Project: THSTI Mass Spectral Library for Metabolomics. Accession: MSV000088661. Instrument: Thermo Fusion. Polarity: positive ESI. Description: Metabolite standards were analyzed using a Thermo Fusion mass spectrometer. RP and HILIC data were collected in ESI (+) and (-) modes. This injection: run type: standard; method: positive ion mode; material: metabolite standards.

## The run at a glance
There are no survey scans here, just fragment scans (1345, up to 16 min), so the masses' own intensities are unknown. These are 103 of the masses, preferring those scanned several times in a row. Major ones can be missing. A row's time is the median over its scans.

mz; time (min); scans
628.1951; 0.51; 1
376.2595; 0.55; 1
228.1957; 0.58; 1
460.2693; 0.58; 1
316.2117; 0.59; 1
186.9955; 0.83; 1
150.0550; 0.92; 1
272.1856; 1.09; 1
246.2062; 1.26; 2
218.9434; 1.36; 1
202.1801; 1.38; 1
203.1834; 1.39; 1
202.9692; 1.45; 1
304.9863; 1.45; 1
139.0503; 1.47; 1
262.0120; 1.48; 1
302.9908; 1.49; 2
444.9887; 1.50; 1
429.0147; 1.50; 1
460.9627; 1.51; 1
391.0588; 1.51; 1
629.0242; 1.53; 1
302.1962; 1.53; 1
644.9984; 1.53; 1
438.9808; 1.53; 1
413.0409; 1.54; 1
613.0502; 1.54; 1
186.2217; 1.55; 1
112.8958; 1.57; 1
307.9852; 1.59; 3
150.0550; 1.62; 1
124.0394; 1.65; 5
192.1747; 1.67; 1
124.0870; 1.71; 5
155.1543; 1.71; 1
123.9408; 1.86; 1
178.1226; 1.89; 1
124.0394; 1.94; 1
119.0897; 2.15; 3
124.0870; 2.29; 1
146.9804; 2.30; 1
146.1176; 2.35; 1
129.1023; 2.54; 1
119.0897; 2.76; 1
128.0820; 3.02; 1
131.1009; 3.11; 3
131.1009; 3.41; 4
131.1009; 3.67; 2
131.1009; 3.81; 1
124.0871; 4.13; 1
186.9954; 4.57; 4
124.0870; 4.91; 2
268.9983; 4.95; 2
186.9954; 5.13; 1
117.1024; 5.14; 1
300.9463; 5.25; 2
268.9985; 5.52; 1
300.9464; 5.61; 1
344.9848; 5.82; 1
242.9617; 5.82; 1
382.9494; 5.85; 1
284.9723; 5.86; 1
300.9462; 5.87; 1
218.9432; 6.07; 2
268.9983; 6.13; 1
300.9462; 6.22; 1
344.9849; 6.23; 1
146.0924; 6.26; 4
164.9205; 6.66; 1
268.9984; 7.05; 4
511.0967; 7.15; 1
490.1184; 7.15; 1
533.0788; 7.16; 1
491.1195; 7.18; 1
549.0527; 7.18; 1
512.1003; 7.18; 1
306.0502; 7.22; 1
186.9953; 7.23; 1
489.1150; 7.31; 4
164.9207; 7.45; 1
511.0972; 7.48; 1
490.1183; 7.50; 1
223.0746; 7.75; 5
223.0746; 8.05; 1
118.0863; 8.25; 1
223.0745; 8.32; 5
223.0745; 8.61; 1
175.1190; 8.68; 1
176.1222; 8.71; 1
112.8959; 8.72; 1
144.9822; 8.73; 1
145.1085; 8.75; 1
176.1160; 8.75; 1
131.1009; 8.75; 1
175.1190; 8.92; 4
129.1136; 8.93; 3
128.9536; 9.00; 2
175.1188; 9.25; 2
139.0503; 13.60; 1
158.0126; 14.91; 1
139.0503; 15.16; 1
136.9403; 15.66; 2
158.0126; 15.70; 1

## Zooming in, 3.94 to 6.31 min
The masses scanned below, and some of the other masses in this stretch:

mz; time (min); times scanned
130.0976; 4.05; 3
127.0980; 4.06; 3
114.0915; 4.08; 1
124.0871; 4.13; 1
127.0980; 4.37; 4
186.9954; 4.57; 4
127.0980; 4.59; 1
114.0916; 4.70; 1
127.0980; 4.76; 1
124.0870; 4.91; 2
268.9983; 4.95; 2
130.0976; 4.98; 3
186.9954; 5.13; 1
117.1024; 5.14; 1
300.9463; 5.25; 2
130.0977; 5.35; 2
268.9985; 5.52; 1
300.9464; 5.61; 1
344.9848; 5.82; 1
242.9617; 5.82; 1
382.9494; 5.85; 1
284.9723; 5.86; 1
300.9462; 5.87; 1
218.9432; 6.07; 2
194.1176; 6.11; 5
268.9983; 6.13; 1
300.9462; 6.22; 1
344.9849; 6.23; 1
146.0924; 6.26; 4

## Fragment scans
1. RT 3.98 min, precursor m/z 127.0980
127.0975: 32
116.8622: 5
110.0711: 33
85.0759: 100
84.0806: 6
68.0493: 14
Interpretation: Likely formula C5H10N4 ([M+H]+, ion C5H11N4+). Class: Organonitrogen compounds.
Chance of each structure for C5H10N4 [M+H]+: 2-(3-cyanopropyl)guanidine, N#CCCCN=C(N)N (0.49); 5,6-dihydro-1H-pyridazine-2-carboximidamide, N=C(N)N1C=CCCN1 (0.04); not listed (0.47)
Peak assignments: 68.0493 C4H6N+; 85.0759 C4H9N2+; 110.0711 C5H8N3+; 127.0975 precursor

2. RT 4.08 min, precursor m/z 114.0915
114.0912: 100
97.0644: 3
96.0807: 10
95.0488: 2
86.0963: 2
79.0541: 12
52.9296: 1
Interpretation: Ion formula C6H12NO+; adduct and structure open.
Peak assignments: 79.0541 C6H7+; 86.0963 C5H12N+; 96.0807 C6H10N+; 97.0644 C6H9O+; 114.0912 precursor

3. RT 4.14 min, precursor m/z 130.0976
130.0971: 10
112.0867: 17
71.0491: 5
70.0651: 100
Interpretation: Likely formula C5H11N3O ([M+H]+, ion C5H12N3O+).
Chance of each structure for C5H11N3O [M+H]+: 4-guanidinobutanal, N=C(N)NCCCC=O (0.25); 2-hydroxypyrrolidine-1-carboximidamide, N=C(N)N1CCCC1O (0.15); not listed (0.60)
Peak assignments: 70.0651 C4H8N+; 71.0491 C4H7O+; 112.0867 C5H10N3+; 130.0971 precursor

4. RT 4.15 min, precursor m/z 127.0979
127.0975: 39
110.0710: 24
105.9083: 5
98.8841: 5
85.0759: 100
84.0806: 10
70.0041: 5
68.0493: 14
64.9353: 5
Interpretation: Likely formula C5H10N4 ([M+H]+, ion C5H11N4+).
Chance of each structure for C5H10N4 [M+H]+: 2-(3-cyanopropyl)guanidine, N#CCCCN=C(N)N (0.49); 5,6-dihydro-1H-pyridazine-2-carboximidamide, N=C(N)N1C=CCCN1 (0.04); not listed (0.47)
Peak assignments: 68.0493 C4H6N+; 85.0759 C4H9N2+; 110.0710 C5H8N3+; 127.0975 precursor

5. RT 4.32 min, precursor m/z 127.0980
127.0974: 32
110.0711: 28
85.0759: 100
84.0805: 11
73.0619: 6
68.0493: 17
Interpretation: Likely formula C5H10N4 ([M+H]+, ion C5H11N4+). Class: Organonitrogen compounds.
Chance of each structure for C5H10N4 [M+H]+: 2-(3-cyanopropyl)guanidine, N#CCCCN=C(N)N (0.49); 5,6-dihydro-1H-pyridazine-2-carboximidamide, N=C(N)N1C=CCCN1 (0.04); not listed (0.47)
Peak assignments: 68.0493 C4H6N+; 85.0759 C4H9N2+; 110.0711 C5H8N3+; 127.0974 precursor

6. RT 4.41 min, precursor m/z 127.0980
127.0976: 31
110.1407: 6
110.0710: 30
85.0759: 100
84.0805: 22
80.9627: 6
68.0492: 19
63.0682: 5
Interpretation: Likely formula C5H10N4 ([M+H]+, ion C5H11N4+).
Chance of each structure for C5H10N4 [M+H]+: 2-(3-cyanopropyl)guanidine, N#CCCCN=C(N)N (0.49); 5,6-dihydro-1H-pyridazine-2-carboximidamide, N=C(N)N1C=CCCN1 (0.04); not listed (0.47)
Peak assignments: 68.0492 C4H6N+; 85.0759 C4H9N2+; 110.0710 C5H8N3+; 127.0976 precursor

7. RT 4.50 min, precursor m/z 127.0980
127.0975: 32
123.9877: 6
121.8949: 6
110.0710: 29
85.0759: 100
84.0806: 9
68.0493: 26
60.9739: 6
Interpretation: Likely formula C5H10N4 ([M+H]+, ion C5H11N4+).
Chance of each structure for C5H10N4 [M+H]+: 2-(3-cyanopropyl)guanidine, N#CCCCN=C(N)N (0.49); 5,6-dihydro-1H-pyridazine-2-carboximidamide, N=C(N)N1C=CCCN1 (0.04); not listed (0.47)
Peak assignments: 68.0493 C4H6N+; 85.0759 C4H9N2+; 110.0710 C5H8N3+; 127.0975 precursor

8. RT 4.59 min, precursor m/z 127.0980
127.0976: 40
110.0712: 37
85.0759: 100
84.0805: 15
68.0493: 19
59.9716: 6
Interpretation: Likely formula C5H10N4 ([M+H]+, ion C5H11N4+). Class: Organonitrogen compounds.
Chance of each structure for C5H10N4 [M+H]+: 2-(3-cyanopropyl)guanidine, N#CCCCN=C(N)N (0.49); 5,6-dihydro-1H-pyridazine-2-carboximidamide, N=C(N)N1C=CCCN1 (0.04); not listed (0.47)
Peak assignments: 68.0493 C4H6N+; 85.0759 C4H9N2+; 110.0712 C5H8N3+; 127.0976 precursor

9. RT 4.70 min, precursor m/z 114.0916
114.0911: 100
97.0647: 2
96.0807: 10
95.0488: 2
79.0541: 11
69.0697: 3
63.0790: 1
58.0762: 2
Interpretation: Ion formula C6H12NO+; adduct and structure open.
Peak assignments: 69.0697 C5H9+; 79.0541 C6H7+; 96.0807 C6H10N+; 97.0647 C6H9O+; 114.0911 precursor

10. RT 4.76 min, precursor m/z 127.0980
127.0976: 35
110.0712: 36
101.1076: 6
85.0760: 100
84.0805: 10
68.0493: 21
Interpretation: Likely formula C5H10N4 ([M+H]+, ion C5H11N4+). Class: Organonitrogen compounds.
Chance of each structure for C5H10N4 [M+H]+: 2-(3-cyanopropyl)guanidine, N#CCCCN=C(N)N (0.49); 5,6-dihydro-1H-pyridazine-2-carboximidamide, N=C(N)N1C=CCCN1 (0.04); not listed (0.47)
Peak assignments: 68.0493 C4H6N+; 85.0760 C4H9N2+; 110.0712 C5H8N3+; 127.0976 precursor

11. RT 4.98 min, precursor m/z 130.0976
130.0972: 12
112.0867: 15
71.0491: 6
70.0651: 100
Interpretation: Likely formula C5H11N3O ([M+H]+, ion C5H12N3O+).
Chance of each structure for C5H11N3O [M+H]+: 4-guanidinobutanal, N=C(N)NCCCC=O (0.25); 2-hydroxypyrrolidine-1-carboximidamide, N=C(N)N1CCCC1O (0.15); not listed (0.60)
Peak assignments: 70.0651 C4H8N+; 71.0491 C4H7O+; 112.0867 C5H10N3+; 130.0972 precursor

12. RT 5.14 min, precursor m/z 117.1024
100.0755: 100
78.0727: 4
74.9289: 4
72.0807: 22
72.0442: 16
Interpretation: Likely formula C5H12N2O ([M+H]+, ion C5H13N2O+). Class: Carboxylic acids and derivatives.
Chance of each structure for C5H12N2O [M+H]+: N-monoacetylalkane-alpha,omega-diamine, CC(=O)NCCCN (0.36); N-(3-aminopropyl)-N-methylformamide, CN(C=O)CCCN (0.07); not listed (0.57)
Peak assignments: 72.0442 C3H6NO+; 72.0807 C4H10N+; 100.0755 C5H10NO+

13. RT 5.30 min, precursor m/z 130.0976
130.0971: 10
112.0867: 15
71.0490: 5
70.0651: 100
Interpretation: Likely formula C5H11N3O ([M+H]+, ion C5H12N3O+).
Chance of each structure for C5H11N3O [M+H]+: 4-guanidinobutanal, N=C(N)NCCCC=O (0.25); 2-hydroxypyrrolidine-1-carboximidamide, N=C(N)N1CCCC1O (0.15); not listed (0.60)
Peak assignments: 70.0651 C4H8N+; 71.0490 C4H7O+; 112.0867 C5H10N3+; 130.0971 precursor

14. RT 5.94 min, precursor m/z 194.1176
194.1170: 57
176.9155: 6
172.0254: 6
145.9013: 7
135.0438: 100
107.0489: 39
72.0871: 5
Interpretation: Ion formula C11H16NO2+; adduct and structure open.
Peak assignments: 107.0489 C7H7O+; 135.0438 C8H7O2+; 194.1170 precursor

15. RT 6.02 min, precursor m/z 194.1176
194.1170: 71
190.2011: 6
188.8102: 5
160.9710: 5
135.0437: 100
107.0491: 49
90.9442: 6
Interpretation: Ion formula C11H16NO2+; adduct and structure open.
Chance of each structure: (4-carboxyphenyl)methyl-trimethylazanium, C[N+](C)(C)Cc1ccc(C(=O)O)cc1 as [M]+ (0.14); 2-phenyl-2-(trimethylazaniumyl)acetate, C[N+](C)(C)C(C(=O)[O-])c1ccccc1 as [M+H]+ (0.03); C[N+](C)(C)CC(=O)c1ccc(O)cc1 as [M]+ (in silico) (0.03); not listed (0.80)
Peak assignments: 107.0491 C7H7O+; 135.0437 C8H7O2+; 194.1170 precursor

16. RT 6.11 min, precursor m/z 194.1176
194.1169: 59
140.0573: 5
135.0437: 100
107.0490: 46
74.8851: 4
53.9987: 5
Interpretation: Ion formula C11H16NO2+; adduct and structure open.
Peak assignments: 107.0490 C7H7O+; 135.0437 C8H7O2+; 194.1169 precursor

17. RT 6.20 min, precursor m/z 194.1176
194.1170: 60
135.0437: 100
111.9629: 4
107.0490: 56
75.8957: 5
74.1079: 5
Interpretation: Ion formula C11H16NO2+; adduct and structure open.
Peak assignments: 107.0490 C7H7O+; 135.0437 C8H7O2+; 194.1170 precursor

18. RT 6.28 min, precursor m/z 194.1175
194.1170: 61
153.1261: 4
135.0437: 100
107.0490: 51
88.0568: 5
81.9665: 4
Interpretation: Ion formula C11H16NO2+; adduct and structure open.
Peak assignments: 107.0490 C7H7O+; 135.0437 C8H7O2+; 194.1170 precursor

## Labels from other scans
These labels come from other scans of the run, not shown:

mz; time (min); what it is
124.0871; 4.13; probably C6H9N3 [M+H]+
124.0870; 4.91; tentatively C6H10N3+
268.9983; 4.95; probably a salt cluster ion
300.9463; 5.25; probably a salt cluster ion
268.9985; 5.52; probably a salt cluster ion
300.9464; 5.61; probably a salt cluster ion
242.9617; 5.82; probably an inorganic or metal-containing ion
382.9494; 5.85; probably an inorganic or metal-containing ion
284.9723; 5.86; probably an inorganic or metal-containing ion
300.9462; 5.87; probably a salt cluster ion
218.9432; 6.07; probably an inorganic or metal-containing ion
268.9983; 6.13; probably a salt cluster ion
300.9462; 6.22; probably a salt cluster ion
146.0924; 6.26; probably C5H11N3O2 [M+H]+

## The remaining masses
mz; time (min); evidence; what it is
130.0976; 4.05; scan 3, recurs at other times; probably C5H11N3O [M+H]+ (perhaps background, or a peak's tail)
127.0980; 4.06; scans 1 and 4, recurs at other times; probably C5H10N4 [M+H]+ (perhaps background, or a peak's tail)
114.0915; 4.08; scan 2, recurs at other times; C6H12NO+ (perhaps background, or a peak's tail)
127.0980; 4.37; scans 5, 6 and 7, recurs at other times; probably C5H10N4 [M+H]+ (perhaps background, or a peak's tail)
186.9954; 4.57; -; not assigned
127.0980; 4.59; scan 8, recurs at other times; probably C5H10N4 [M+H]+ (perhaps background, or a peak's tail)
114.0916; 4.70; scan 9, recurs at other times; C6H12NO+ (perhaps background, or a peak's tail)
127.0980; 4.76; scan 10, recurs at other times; probably C5H10N4 [M+H]+ (perhaps background, or a peak's tail)
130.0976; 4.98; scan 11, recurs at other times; probably C5H11N3O [M+H]+ (perhaps background, or a peak's tail)
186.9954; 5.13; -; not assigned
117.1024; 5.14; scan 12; probably C5H12N2O [M+H]+
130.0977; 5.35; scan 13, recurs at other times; probably C5H11N3O [M+H]+ (perhaps background, or a peak's tail)
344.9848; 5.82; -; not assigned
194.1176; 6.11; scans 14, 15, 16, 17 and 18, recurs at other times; C11H16NO2+ (perhaps background, or a peak's tail)
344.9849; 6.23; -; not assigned